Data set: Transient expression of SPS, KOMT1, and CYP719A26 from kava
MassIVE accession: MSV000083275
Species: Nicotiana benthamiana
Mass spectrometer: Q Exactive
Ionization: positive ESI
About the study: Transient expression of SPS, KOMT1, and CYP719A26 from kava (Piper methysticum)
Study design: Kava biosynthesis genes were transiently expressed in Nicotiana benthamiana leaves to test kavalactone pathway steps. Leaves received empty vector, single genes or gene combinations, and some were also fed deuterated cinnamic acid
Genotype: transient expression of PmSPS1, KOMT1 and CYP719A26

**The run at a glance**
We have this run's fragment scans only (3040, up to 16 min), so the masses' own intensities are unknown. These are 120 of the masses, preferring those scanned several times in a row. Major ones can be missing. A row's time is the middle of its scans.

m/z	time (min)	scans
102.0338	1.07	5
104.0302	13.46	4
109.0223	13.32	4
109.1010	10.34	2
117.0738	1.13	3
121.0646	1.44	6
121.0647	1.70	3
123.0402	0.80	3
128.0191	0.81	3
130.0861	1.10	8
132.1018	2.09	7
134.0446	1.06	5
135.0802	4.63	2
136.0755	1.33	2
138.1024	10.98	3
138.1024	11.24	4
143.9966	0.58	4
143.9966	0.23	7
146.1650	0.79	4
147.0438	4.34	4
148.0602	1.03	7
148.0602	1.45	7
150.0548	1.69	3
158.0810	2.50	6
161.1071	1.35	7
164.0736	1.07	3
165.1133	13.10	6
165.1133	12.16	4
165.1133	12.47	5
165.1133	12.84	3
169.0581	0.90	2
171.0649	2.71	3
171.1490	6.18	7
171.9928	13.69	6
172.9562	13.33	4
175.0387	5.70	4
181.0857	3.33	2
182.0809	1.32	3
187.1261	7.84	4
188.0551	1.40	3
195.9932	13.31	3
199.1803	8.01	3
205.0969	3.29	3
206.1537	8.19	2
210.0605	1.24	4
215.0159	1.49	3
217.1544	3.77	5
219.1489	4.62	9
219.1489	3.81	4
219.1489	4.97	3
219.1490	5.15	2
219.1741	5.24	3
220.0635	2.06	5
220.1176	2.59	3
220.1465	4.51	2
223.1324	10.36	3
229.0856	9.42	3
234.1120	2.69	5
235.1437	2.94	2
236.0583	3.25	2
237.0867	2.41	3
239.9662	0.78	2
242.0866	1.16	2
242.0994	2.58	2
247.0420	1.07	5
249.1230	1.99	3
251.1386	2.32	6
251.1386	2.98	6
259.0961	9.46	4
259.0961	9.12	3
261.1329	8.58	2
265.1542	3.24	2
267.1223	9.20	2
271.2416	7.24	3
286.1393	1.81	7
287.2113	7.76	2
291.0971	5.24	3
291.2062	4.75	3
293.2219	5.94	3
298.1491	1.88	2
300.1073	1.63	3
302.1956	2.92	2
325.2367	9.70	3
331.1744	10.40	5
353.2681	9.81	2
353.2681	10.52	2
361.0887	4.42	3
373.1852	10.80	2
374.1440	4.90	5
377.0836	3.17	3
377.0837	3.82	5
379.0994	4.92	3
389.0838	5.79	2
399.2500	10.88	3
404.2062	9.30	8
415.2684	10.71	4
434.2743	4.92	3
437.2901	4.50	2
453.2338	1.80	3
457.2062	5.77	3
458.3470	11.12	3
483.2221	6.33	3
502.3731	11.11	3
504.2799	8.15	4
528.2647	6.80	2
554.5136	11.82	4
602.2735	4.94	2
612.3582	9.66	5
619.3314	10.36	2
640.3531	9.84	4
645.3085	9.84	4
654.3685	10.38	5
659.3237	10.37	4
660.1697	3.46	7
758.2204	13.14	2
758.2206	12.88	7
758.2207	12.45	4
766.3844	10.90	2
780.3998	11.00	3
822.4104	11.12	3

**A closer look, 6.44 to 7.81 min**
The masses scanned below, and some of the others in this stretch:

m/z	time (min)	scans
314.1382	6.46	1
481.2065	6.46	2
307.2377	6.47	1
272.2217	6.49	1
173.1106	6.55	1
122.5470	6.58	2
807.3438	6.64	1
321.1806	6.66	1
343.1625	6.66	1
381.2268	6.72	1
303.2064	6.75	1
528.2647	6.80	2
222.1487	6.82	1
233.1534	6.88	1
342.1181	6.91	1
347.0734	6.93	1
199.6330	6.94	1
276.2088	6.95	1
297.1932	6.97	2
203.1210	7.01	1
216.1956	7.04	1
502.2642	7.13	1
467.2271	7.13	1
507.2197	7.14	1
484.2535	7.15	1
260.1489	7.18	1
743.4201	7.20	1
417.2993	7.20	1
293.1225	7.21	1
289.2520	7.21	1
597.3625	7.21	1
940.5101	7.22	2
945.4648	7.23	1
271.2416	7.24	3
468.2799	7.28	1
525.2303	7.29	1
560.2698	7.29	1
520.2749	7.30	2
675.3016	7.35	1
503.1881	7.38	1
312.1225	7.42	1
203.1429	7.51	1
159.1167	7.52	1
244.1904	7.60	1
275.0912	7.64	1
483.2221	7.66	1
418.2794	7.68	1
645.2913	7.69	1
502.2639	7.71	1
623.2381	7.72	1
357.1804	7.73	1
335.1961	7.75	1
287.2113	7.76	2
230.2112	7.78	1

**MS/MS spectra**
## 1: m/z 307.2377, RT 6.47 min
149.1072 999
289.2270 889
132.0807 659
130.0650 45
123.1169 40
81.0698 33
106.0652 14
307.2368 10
Likely formula C18H30N2O2 ([M+H]+, ion C18H31N2O2+).
Fragment ions: 307.2368 C18H31N2O2+ precursor; 289.2270 C18H29N2O+ (H2O lost); 149.1072 C9H13N2+ (C9H18O2 lost); 132.0807 C9H10N+ (C9H21NO2 lost); 130.0650 C9H8N+
Chance of each structure for C18H30N2O2 [M+H]+: CC(C)CCCCCC(=O)NCCCC(O)c1cccnc1 (in silico) (0.16); CCCCCCCCC(=O)NCCCC(O)c1cccnc1 (in silico) (0.03); other (0.81)

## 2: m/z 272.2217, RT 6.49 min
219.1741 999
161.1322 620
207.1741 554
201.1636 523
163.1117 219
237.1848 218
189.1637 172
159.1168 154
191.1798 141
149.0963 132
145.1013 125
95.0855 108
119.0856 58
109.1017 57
Likely formula C15H26O3 ([M+NH4]+, ion C15H30NO3+).
Fragment ions: 237.1848 C15H25O2+ (H2O + NH3 lost); 219.1741 C15H23O+ (2 H2O + NH3 lost); 207.1741 C14H23O+; 201.1636 C15H21+; 191.1798 C14H23+; 189.1637 C14H21+; 161.1322 C12H17+; 159.1168 C12H15+; 149.0963 C10H13O+; 145.1013 C11H13+; 119.0856 C9H11+; 109.1017 C8H13+ (C7H17NO3 lost); 95.0855 C7H11+ (C8H19NO3 lost)

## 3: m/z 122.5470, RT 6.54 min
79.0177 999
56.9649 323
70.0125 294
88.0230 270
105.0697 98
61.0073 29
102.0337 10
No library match. No confident formula.

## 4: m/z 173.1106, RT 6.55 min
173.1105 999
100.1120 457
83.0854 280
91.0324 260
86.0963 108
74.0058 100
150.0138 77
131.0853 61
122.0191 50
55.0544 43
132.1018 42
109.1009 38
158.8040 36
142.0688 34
Likely formula C8H16N2S ([M+H]+, ion C8H17N2S+).
Fragment ions: 173.1105 C8H17N2S+ precursor; 142.0688 C7H12NS+ (CH5N lost); 109.1009 C8H13+ (H4N2S lost); 100.1120 C6H14N+ (C2H3NS lost); 91.0324 C2H7N2S+ (C6H10 lost); 86.0963 C5H12N+ (C3H5NS lost); 83.0854 C6H11+ (C2H6N2S lost); 74.0058 C2H4NS+ (C6H13N lost); 55.0544 C4H7+ (C4H10N2S lost)
Chance of each structure for C8H16N2S [M+H]+: 1-cyclohexyl-3-methylthiourea, CNC(=S)NC1CCCCC1 (0.44); other (0.56)

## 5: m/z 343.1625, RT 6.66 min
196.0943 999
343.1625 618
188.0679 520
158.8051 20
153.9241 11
Tentative composition C17H24N2NaO4+.
Fragment ions: 343.1625 C17H24N2NaO4+ precursor; 196.0943 C8H15NNaO3+ (C9H9NO lost); 188.0679 C9H11NNaO2+ (C8H13NO2 lost)

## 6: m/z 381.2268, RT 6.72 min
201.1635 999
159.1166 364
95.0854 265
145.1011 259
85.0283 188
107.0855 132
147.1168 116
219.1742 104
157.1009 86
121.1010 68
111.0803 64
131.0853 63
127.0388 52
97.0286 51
Ion formula C21H33O6+; adduct and structure open.
Fragment ions: 219.1742 C15H23O+ (C6H10O5 lost); 201.1635 C15H21+ (C6H12O6 lost); 159.1166 C12H15+; 157.1009 C12H13+; 147.1168 C11H15+; 145.1011 C11H13+; 131.0853 C10H11+; 127.0388 C6H7O3+; 121.1010 C9H13+; 111.0803 C7H11O+; 107.0855 C8H11+; 97.0286 C5H5O2+; 95.0854 C7H11+; 85.0283 C4H5O2+

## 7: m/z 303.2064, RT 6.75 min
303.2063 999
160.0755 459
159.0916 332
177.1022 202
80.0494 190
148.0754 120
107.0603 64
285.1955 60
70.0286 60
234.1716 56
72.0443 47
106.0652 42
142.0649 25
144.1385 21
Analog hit: C9:0 Serotonin | CCCCCCCCC(=O)NCCc1c[nH]c2ccc(O)cc12 | [M+H]+ | delta -14.0157 | -CH2. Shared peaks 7, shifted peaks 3. So [M+H]+ of C18H26N2O2. The link is tentative.
Fragment ions: 303.2063 C18H27N2O2+ precursor; 285.1955 C18H25N2O+ (H2O lost); 177.1022 C10H13N2O+ (C8H14O lost); 160.0755 C10H10NO+ (C8H17NO lost); 159.0916 C10H11N2+ (C8H16O2 lost); 148.0754 C9H10NO+ (C9H17NO lost); 142.0649 C10H8N+ (C8H19NO2 lost)

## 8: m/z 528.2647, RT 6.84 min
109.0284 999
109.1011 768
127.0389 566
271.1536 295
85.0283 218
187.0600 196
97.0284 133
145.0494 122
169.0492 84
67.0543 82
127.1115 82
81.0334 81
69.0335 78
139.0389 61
Likely formula C22H38O13 ([M+NH4]+, ion C22H42NO13+). Likely class: Saccharolipids.
Fragment ions: 271.1536 C14H23O5+; 187.0600 C8H11O5+; 169.0492 C8H9O4+; 145.0494 C6H9O4+; 139.0389 C7H7O3+; 127.1115 C8H15O+; 127.0389 C6H7O3+; 109.1011 C8H13+; 109.0284 C6H5O2+; 97.0284 C5H5O2+; 85.0283 C4H5O2+; 81.0334 C5H5O+; 69.0335 C4H5O+; 67.0543 C5H7+

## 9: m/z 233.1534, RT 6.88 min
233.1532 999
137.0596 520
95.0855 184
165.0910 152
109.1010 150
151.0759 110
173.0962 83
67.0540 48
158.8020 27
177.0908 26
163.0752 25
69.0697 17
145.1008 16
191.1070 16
Likely formula C15H20O2 ([M+H]+, ion C15H21O2+).
Fragment ions: 233.1532 C15H21O2+ precursor; 177.0908 C11H13O2+ (C4H8 lost); 173.0962 C12H13O+ (C3H8O lost); 165.0910 C10H13O2+ (C5H8 lost); 163.0752 C10H11O2+ (C5H10 lost); 151.0759 C9H11O2+ (C6H10 lost); 137.0596 C8H9O2+ (C7H12 lost); 109.1010 C8H13+ (C7H8O2 lost); 95.0855 C7H11+ (C8H10O2 lost); 67.0540 C5H7+ (C10H14O2 lost)

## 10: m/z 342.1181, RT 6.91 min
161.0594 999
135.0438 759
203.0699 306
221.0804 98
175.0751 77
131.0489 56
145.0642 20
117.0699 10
Ion formula C15H20NO8+; adduct and structure open.
Fragment ions: 221.0804 C12H13O4+ (C3H7NO4 lost); 203.0699 C12H11O3+ (C3H9NO5 lost); 175.0751 C11H11O2+ (C4H9NO6 lost); 161.0594 C10H9O2+ (C5H11NO6 lost); 135.0438 C8H7O2+; 131.0489 C9H7O+

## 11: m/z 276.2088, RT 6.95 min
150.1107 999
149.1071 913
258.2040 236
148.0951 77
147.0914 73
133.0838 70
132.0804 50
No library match. No confident formula.

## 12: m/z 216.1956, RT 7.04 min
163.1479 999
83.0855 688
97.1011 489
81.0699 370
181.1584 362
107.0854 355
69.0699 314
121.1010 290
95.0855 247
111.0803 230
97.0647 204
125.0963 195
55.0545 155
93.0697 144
Ion formula C12H26NO2+; adduct and structure open.
Fragment ions: 181.1584 C12H21O+ (H2O + NH3 lost); 163.1479 C12H19+ (2 H2O + NH3 lost); 121.1010 C9H13+; 111.0803 C7H11O+; 107.0854 C8H11+; 97.1011 C7H13+ (C5H13NO2 lost); 97.0647 C6H9O+; 95.0855 C7H11+; 93.0697 C7H9+; 83.0855 C6H11+ (C6H15NO2 lost); 81.0699 C6H9+; 69.0699 C5H9+ (C7H17NO2 lost); 55.0545 C4H7+ (C8H19NO2 lost)

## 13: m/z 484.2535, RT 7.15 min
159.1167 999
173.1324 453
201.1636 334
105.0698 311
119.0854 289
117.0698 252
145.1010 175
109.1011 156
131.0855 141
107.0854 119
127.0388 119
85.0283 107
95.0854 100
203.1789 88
Likely formula C24H34O9 ([M+NH4]+, ion C24H38NO9+).
Fragment ions: 203.1789 C15H23+; 201.1636 C15H21+; 173.1324 C13H17+; 159.1167 C12H15+; 145.1010 C11H13+; 131.0855 C10H11+; 127.0388 C6H7O3+; 119.0854 C9H11+; 117.0698 C9H9+; 109.1011 C8H13+; 107.0854 C8H11+; 105.0698 C8H9+; 95.0854 C7H11+; 85.0283 C4H5O2+

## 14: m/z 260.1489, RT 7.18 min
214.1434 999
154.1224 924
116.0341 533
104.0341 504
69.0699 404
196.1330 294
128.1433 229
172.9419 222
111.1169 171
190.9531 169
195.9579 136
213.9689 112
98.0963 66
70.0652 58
Likely formula C12H21NO5 ([M+H]+, ion C12H22NO5+).
Fragment ions: 214.1434 C11H20NO3+ (CH2O2 lost); 196.1330 C11H18NO2+ (CH2O2 + H2O lost); 154.1224 C9H16NO+ (C3H6O4 lost); 128.1433 C8H18N+ (C4H4O5 lost); 116.0341 C4H6NO3+ (C8H16O2 lost); 111.1169 C8H15+ (C4H7NO5 lost); 104.0341 C3H6NO3+ (C9H16O2 lost); 98.0963 C6H12N+ (C6H10O5 lost); 70.0652 C4H8N+ (C8H14O5 lost); 69.0699 C5H9+ (C7H13NO5 lost)

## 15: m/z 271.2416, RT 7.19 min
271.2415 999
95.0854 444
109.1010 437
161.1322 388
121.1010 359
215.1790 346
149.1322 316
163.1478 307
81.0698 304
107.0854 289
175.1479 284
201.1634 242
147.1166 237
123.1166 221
Ion formula C20H31+; adduct and structure open.
Fragment ions: 271.2415 C20H31+ precursor; 215.1790 C16H23+ (C4H8 lost); 201.1634 C15H21+ (C5H10 lost); 175.1479 C13H19+ (C7H12 lost); 163.1478 C12H19+ (C8H12 lost); 161.1322 C12H17+ (C8H14 lost); 149.1322 C11H17+ (C9H14 lost); 147.1166 C11H15+ (C9H16 lost); 123.1166 C9H15+ (C11H16 lost); 121.1010 C9H13+ (C11H18 lost); 109.1010 C8H13+ (C12H18 lost); 107.0854 C8H11+ (C12H20 lost); 95.0854 C7H11+ (C13H20 lost); 81.0698 C6H9+ (C14H22 lost)

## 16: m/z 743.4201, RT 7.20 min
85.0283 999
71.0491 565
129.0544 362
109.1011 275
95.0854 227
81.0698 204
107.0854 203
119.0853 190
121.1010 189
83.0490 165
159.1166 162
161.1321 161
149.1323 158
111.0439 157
Ion formula C38H63O14+; adduct and structure open.
Fragment ions: 161.1321 C12H17+; 159.1166 C12H15+; 149.1323 C11H17+; 129.0544 C6H9O3+; 121.1010 C9H13+; 119.0853 C9H11+; 111.0439 C6H7O2+; 109.1011 C8H13+; 107.0854 C8H11+; 95.0854 C7H11+; 85.0283 C4H5O2+; 83.0490 C5H7O+; 81.0698 C6H9+; 71.0491 C4H7O+

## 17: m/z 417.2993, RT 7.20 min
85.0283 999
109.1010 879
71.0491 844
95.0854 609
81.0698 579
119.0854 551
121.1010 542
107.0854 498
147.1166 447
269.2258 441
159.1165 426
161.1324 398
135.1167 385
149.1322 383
Ion formula C26H41O4+; adduct and structure open.
Fragment ions: 269.2258 C20H29+ (C6H12O4 lost); 161.1324 C12H17+; 159.1165 C12H15+; 149.1322 C11H17+; 147.1166 C11H15+; 135.1167 C10H15+; 121.1010 C9H13+; 119.0854 C9H11+; 109.1010 C8H13+; 107.0854 C8H11+; 95.0854 C7H11+; 85.0283 C4H5O2+; 81.0698 C6H9+; 71.0491 C4H7O+

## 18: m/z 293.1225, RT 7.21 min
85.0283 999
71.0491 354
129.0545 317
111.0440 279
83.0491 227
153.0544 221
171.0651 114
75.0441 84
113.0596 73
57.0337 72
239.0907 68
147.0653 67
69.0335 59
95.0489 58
Ion formula C12H21O8+; adduct and structure open.
Fragment ions: 239.0907 C12H15O5+ (3 H2O lost); 171.0651 C8H11O4+ (C4H10O4 lost); 153.0544 C8H9O3+; 147.0653 C6H11O4+ (C6H10O4 lost); 129.0545 C6H9O3+ (C6H12O5 lost); 113.0596 C6H9O2+ (C6H12O6 lost); 111.0440 C6H7O2+ (C6H14O6 lost); 95.0489 C6H7O+ (C6H14O7 lost); 85.0283 C4H5O2+; 83.0491 C5H7O+; 75.0441 C3H7O2+; 71.0491 C4H7O+; 69.0335 C4H5O+; 57.0337 C3H5O+

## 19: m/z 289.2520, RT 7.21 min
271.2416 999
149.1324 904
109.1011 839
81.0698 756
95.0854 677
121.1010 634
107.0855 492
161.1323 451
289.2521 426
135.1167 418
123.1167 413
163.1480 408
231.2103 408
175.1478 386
Ion formula C20H33O+; adduct and structure open.
Fragment ions: 289.2521 C20H33O+ precursor; 271.2416 C20H31+ (H2O lost); 231.2103 C17H27+ (C3H6O lost); 175.1478 C13H19+ (C7H14O lost); 163.1480 C12H19+ (C8H14O lost); 161.1323 C12H17+ (C8H16O lost); 149.1324 C11H17+ (C9H16O lost); 135.1167 C10H15+ (C10H18O lost); 123.1167 C9H15+ (C11H18O lost); 121.1010 C9H13+ (C11H20O lost); 109.1011 C8H13+ (C12H20O lost); 107.0855 C8H11+ (C12H22O lost); 95.0854 C7H11+ (C13H22O lost); 81.0698 C6H9+

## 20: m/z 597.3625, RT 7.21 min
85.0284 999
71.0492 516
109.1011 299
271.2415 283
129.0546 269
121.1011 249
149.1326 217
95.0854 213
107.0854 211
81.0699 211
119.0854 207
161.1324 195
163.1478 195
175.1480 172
Ion formula C32H53O10+; adduct and structure open.
Fragment ions: 271.2415 C20H31+; 175.1480 C13H19+; 163.1478 C12H19+; 161.1324 C12H17+; 149.1326 C11H17+; 129.0546 C6H9O3+; 121.1011 C9H13+; 119.0854 C9H11+; 109.1011 C8H13+; 107.0854 C8H11+; 95.0854 C7H11+; 85.0284 C4H5O2+; 81.0699 C6H9+; 71.0492 C4H7O+

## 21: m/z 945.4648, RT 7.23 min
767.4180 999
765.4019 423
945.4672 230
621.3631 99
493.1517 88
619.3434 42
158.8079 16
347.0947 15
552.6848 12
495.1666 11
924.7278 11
Likely formula C44H74O20 ([M+Na]+, ion C44H74NaO20+).
Fragment ions: 945.4672 C44H74NaO20+ precursor; 767.4180 C38H64NaO14+ (C6H10O6 lost); 765.4019 C38H62NaO14+ (C6H12O6 lost); 621.3631 C34H53O10+; 619.3434 C32H52NaO10+; 493.1517 C18H30NaO14+

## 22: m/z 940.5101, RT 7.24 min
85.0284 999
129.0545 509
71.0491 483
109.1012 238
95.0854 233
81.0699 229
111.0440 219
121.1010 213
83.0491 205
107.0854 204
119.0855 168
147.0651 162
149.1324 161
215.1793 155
Appears at about the same time as scan 21, and the two masses fit one molecule, C44H74O20, as [M+Na]+ there and [M+NH4]+ here. Hexsose-deoxyHexose + Hexsose-deoxyHexose + C20H32, C=CC(C)(CCC=C(C)CCC=C(C)CCC=C(C)COC1OC(COC2OC(C)C(O)C(O)C2O)C(O)C(O)C1O)OC1OC(CO)C(OC2OC(C)C(O)C(O)C2O)C(O)C1O or a close isomer (C44H74O20, [M+NH4]+).
Fragment ions: 215.1793 C16H23+; 149.1324 C11H17+; 147.0651 C6H11O4+; 129.0545 C6H9O3+; 121.1010 C9H13+; 119.0855 C9H11+; 111.0440 C6H7O2+; 109.1012 C8H13+; 107.0854 C8H11+; 95.0854 C7H11+; 85.0284 C4H5O2+; 83.0491 C5H7O+; 81.0699 C6H9+; 71.0491 C4H7O+

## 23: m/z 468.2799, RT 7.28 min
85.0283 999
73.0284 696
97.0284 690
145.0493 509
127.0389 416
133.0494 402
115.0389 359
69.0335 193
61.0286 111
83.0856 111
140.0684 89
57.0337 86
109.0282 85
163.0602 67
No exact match. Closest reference: 2-octoxy-6-[[(2S,3R,4S,5R)-3,4,5-trihydroxyoxan-2-yl]oxymethyl]oxane-3,4,5-triol, CCCCCCCCOC1OC(COC2OCC(O)C(O)C2O)C(O)C(O)C1O ([M+NH4]+ 442.2647), shifted by +26.0157 (+C2H2). 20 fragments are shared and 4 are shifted. That gives C21H38O10 ([M+NH4]+). Probably C2H2 more (two carbons and a double bond); the site is not known. The formula is firmer than the structure.
Fragment ions: 163.0602 C6H11O5+; 145.0493 C6H9O4+; 133.0494 C5H9O4+; 127.0389 C6H7O3+; 115.0389 C5H7O3+; 109.0282 C6H5O2+; 97.0284 C5H5O2+; 85.0283 C4H5O2+; 73.0284 C3H5O2+; 69.0335 C4H5O+; 61.0286 C2H5O2+; 57.0337 C3H5O+

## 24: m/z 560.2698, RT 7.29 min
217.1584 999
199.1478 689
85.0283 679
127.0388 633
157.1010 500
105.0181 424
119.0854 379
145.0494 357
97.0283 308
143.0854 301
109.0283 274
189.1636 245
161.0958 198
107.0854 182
Likely formula C26H38O12 ([M+NH4]+, ion C26H42NO12+).
Fragment ions: 217.1584 C15H21O+; 199.1478 C15H19+; 189.1636 C14H21+; 161.0958 C11H13O+; 157.1010 C12H13+; 145.0494 C6H9O4+; 143.0854 C11H11+; 127.0388 C6H7O3+; 119.0854 C9H11+; 109.0283 C6H5O2+; 107.0854 C8H11+; 105.0181 C3H5O4+; 97.0283 C5H5O2+; 85.0283 C4H5O2+

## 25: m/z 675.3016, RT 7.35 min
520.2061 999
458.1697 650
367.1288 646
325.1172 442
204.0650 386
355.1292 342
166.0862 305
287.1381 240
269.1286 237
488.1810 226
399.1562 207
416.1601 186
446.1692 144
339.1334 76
Likely formula C36H42N4O9 ([M+H]+, ion C36H43N4O9+).
Fragment ions: 520.2061 C28H30N3O7+ (C8H13NO2 lost); 488.1810 C27H26N3O6+ (C9H17NO3 lost); 458.1697 C26H24N3O5+; 446.1692 C25H24N3O5+; 416.1601 C24H22N3O4+; 399.1562 C24H21N3O3+•; 367.1288 C20H19N2O5+; 355.1292 C19H19N2O5+; 339.1334 C19H19N2O4+; 325.1172 C18H17N2O4+; 287.1381 C16H19N2O3+; 269.1286 C16H17N2O2+; 204.0650 C11H10NO3+; 166.0862 C9H12NO2+

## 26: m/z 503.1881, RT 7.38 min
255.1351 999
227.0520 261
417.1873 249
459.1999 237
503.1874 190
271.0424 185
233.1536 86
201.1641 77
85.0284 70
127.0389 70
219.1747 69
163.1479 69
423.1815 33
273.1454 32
Likely formula C24H32O10 ([M+Na]+, ion C24H32NaO10+).
Fragment ions: 503.1874 C24H32NaO10+ precursor; 417.1873 C21H30NaO7+ (C3H2O3 lost); 271.0424 C9H12NaO8+; 255.1351 C15H20NaO2+; 233.1536 C15H21O2+; 227.0520 C8H12NaO6+; 219.1747 C15H23O+; 201.1641 C15H21+; 163.1479 C12H19+; 127.0389 C6H7O3+; 85.0284 C4H5O2+

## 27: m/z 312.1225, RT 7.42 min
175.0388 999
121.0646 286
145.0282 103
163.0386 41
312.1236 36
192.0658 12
Ion formula C18H18NO4+; adduct and structure open. Likely class: Cinnamic acids and derivatives.
Fragment ions: 312.1236 C18H18NO4+ precursor; 175.0388 C10H7O3+ (C8H11NO lost); 163.0386 C9H7O3+ (C9H11NO lost); 145.0282 C9H5O2+ (C9H13NO2 lost); 121.0646 C8H9O+ (C10H9NO3 lost)

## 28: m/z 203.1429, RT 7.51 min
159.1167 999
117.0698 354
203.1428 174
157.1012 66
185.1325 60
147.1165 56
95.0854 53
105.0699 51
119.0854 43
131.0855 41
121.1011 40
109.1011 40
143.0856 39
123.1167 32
Ion formula C14H19O+; adduct and structure open.
Fragment ions: 203.1428 C14H19O+ precursor; 185.1325 C14H17+ (H2O lost); 159.1167 C12H15+ (C2H4O lost); 157.1012 C12H13+ (C2H6O lost); 147.1165 C11H15+ (C3H4O lost); 131.0855 C10H11+ (C4H8O lost); 121.1011 C9H13+ (C5H6O lost); 119.0854 C9H11+ (C5H8O lost); 117.0698 C9H9+ (C5H10O lost); 109.1011 C8H13+ (C6H6O lost); 105.0699 C8H9+ (C6H10O lost); 95.0854 C7H11+ (C7H8O lost)
Chance of each structure: 5-(4-propan-2-ylphenyl)pentanoic acid, CC(C)c1ccc(CCCCC(=O)O)cc1 as [M+H-H2O]+ (0.35); 3-(3-methyl-2,3-dihydro-1H-inden-5-yl)butanal, CC(CC=O)c1ccc2c(c1)C(C)CC2 as [M+H]+ (0.07); 3-[4-(2-hydroxy-2-methylpropyl)phenyl]butanal, CC(CC=O)c1ccc(CC(C)(C)O)cc1 as [M+H-H2O]+ (0.06); other (0.52)

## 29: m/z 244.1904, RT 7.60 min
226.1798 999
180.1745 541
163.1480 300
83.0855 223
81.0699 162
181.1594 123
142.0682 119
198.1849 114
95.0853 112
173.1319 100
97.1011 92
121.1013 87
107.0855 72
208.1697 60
Likely formula C13H25NO3 ([M+H]+, ion C13H26NO3+).
Fragment ions: 226.1798 C13H24NO2+ (H2O lost); 208.1697 C13H22NO+ (2 H2O lost); 198.1849 C12H24NO+ (CH2O2 lost); 181.1594 C12H21O+ (CH5NO2 lost); 180.1745 C12H22N+ (CH2O2 + H2O lost); 173.1319 C13H17+; 163.1480 C12H19+; 121.1013 C9H13+; 107.0855 C8H11+; 97.1011 C7H13+ (C6H13NO3 lost); 95.0853 C7H11+ (C6H15NO3 lost); 83.0855 C6H11+ (C7H15NO3 lost); 81.0699 C6H9+ (C7H17NO3 lost)
Chance of each structure for C13H25NO3 [M+H]+: 13-amino-13-oxotridecanoic acid, NC(=O)CCCCCCCCCCCC(=O)O (in silico) (0.21); other (0.79)

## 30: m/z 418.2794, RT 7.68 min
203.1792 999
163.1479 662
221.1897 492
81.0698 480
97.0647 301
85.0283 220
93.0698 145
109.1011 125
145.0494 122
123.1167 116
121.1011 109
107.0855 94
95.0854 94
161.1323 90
Level 3: related to the [M+NH4]+ ion of 2-[(2E)-4-hydroxy-3,7-dimethylocta-2,6-dienoxy]-6-(hydroxymethyl)oxane-3,4,5-triol, CC(C)=CCC(O)C(C)=CCOC1OC(CO)C(O)C(O)C1O, with +C5H8 (+68.0626 Da). (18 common, 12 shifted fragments) That gives C21H36O7 ([M+NH4]+). The scaffold is a hypothesis.
Fragment ions: 221.1897 C15H25O+ (C6H15NO6 lost); 203.1792 C15H23+; 163.1479 C12H19+; 161.1323 C12H17+; 145.0494 C6H9O4+; 123.1167 C9H15+; 121.1011 C9H13+; 109.1011 C8H13+; 107.0855 C8H11+; 97.0647 C6H9O+; 95.0854 C7H11+; 93.0698 C7H9+; 85.0283 C4H5O2+; 81.0698 C6H9+

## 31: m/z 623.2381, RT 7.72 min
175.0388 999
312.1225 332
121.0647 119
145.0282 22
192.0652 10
Tentative composition C36H35N2O8+. This ion alone may not settle the call.
Fragment ions: 312.1225 C18H18NO4+; 175.0388 C10H7O3+; 121.0647 C8H9O+

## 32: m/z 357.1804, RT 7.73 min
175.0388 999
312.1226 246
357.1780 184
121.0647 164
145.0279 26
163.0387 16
Formula only (level 4): C20H24N2O4, [M+H]+.
Fragment ions: 357.1780 C20H25N2O4+ precursor; 312.1226 C18H18NO4+ (C2H7N lost); 175.0388 C10H7O3+ (C10H18N2O lost); 121.0647 C8H9O+

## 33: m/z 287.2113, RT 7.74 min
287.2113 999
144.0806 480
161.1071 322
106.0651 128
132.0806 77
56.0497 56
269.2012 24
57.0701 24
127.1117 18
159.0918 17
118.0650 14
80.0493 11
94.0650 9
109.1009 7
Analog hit: Trp-C8:0 | CCCCCCCC(=O)NC(Cc1c[nH]c2ccccc12)C(=O)O | [M+H]+ | delta -43.9898 | -CO2. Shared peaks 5, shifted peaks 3. So [M+H]+ of C18H26N2O. The scaffold is a hypothesis.
Fragment ions: 287.2113 C18H27N2O+ precursor; 269.2012 C18H25N2+ (H2O lost); 161.1071 C10H13N2+ (C8H14O lost); 159.0918 C10H11N2+ (C8H16O lost); 144.0806 C10H10N+ (C8H17NO lost); 132.0806 C9H10N+ (C9H17NO lost); 127.1117 C8H15O+ (C10H12N2 lost); 118.0650 C8H8N+ (C10H19NO lost); 109.1009 C8H13+ (C10H14N2O lost)

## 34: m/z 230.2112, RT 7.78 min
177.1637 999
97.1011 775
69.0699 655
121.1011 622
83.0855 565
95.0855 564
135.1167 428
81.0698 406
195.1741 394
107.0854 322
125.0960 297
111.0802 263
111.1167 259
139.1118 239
Ion formula C13H28NO2+; adduct and structure open.
Fragment ions: 195.1741 C13H23O+ (H2O + NH3 lost); 177.1637 C13H21+ (2 H2O + NH3 lost); 135.1167 C10H15+; 125.0960 C8H13O+; 121.1011 C9H13+; 111.1167 C8H15+ (C5H13NO2 lost); 111.0802 C7H11O+; 107.0854 C8H11+; 97.1011 C7H13+ (C6H15NO2 lost); 95.0855 C7H11+; 83.0855 C6H11+ (C7H17NO2 lost); 81.0698 C6H9+; 69.0699 C5H9+ (C8H19NO2 lost)

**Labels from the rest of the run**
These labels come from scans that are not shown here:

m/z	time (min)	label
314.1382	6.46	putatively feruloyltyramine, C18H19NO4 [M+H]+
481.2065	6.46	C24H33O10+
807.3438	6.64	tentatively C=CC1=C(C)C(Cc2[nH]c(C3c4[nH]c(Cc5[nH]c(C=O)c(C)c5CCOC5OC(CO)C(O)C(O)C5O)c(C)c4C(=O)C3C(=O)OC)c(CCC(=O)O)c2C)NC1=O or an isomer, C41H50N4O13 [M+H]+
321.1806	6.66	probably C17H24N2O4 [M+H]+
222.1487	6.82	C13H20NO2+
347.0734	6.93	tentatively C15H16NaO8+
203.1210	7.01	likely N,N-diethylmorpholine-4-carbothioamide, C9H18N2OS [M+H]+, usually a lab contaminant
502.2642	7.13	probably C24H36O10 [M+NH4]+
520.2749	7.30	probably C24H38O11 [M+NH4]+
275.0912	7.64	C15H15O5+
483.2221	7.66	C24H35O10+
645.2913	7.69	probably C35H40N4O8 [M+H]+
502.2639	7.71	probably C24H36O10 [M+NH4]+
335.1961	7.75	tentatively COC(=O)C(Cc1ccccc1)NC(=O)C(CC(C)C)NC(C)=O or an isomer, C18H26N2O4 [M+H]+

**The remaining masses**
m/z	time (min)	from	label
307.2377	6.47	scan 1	probably C18H30N2O2 [M+H]+
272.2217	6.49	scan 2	probably C15H26O3 [M+NH4]+
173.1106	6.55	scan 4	probably C8H16N2S [M+H]+
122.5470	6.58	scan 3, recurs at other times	unlabelled (perhaps background, or a peak's tail)
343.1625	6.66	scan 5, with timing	probably [M+Na]+ of the molecule that gives 321.1806 (C17H24N2O4)
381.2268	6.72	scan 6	C21H33O6+
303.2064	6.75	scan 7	probably C18H26N2O2 [M+H]+
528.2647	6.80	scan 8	probably C22H38O13 [M+NH4]+
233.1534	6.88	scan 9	probably C15H20O2 [M+H]+
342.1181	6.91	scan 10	C15H20NO8+
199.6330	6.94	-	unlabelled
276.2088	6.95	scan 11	unlabelled
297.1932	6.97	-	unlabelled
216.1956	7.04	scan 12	C12H26NO2+
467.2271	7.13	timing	probably [M+H-H2O]+ of the molecule that gives 502.2642 (C24H36O10)
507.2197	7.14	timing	probably [M+Na]+ of the molecule that gives 502.2642 (C24H36O10)
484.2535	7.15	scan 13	probably C24H34O9 [M+NH4]+
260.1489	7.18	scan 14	probably C12H21NO5 [M+H]+
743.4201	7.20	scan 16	C38H63O14+
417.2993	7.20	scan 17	C26H41O4+
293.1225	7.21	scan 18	C12H21O8+
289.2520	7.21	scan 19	C20H33O+
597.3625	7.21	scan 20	C32H53O10+
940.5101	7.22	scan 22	Hexsose-deoxyHexose + Hexsose-deoxyHexose + C20H32 or an isomer, C44H74O20 [M+NH4]+
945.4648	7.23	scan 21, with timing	probably [M+Na]+ of the molecule that gives 940.5101 (C44H74O20)
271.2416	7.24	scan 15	C20H31+
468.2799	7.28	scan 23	probably C21H38O10 [M+NH4]+
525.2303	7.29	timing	probably [M+Na]+ of the molecule that gives 520.2749 (C24H38O11)
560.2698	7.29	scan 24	probably C26H38O12 [M+NH4]+
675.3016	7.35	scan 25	probably C36H42N4O9 [M+H]+
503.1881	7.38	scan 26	probably C24H32O10 [M+Na]+
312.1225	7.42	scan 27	C18H18NO4+
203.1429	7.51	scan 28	C14H19O+
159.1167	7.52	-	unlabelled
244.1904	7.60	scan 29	probably C13H25NO3 [M+H]+
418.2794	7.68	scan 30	probably C21H36O7 [M+NH4]+
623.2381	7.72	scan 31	tentatively C36H35N2O8+
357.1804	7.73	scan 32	probably C20H24N2O4 [M+H]+
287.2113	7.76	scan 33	probably C18H26N2O [M+H]+
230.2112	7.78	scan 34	C13H28NO2+

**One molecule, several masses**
- At 6.66 min, 2 masses probably come from one molecule, C17H24N2O4: 321.1806 [M+H]+ and 343.1625 [M+Na]+.
- At 7.13 min, 3 masses probably come from one molecule, C24H36O10: 502.2642 [M+NH4]+, 507.2197 [M+Na]+ and 467.2271 [M+H-H2O]+.
- At 7.22 min, 2 masses probably come from one molecule, Hexsose-deoxyHexose + Hexsose-deoxyHexose + C20H32 or an isomer (C44H74O20): 940.5101 [M+NH4]+ and 945.4648 [M+Na]+.
- At 7.30 min, 2 masses probably come from one molecule, C24H38O11: 520.2749 [M+NH4]+ and 525.2303 [M+Na]+.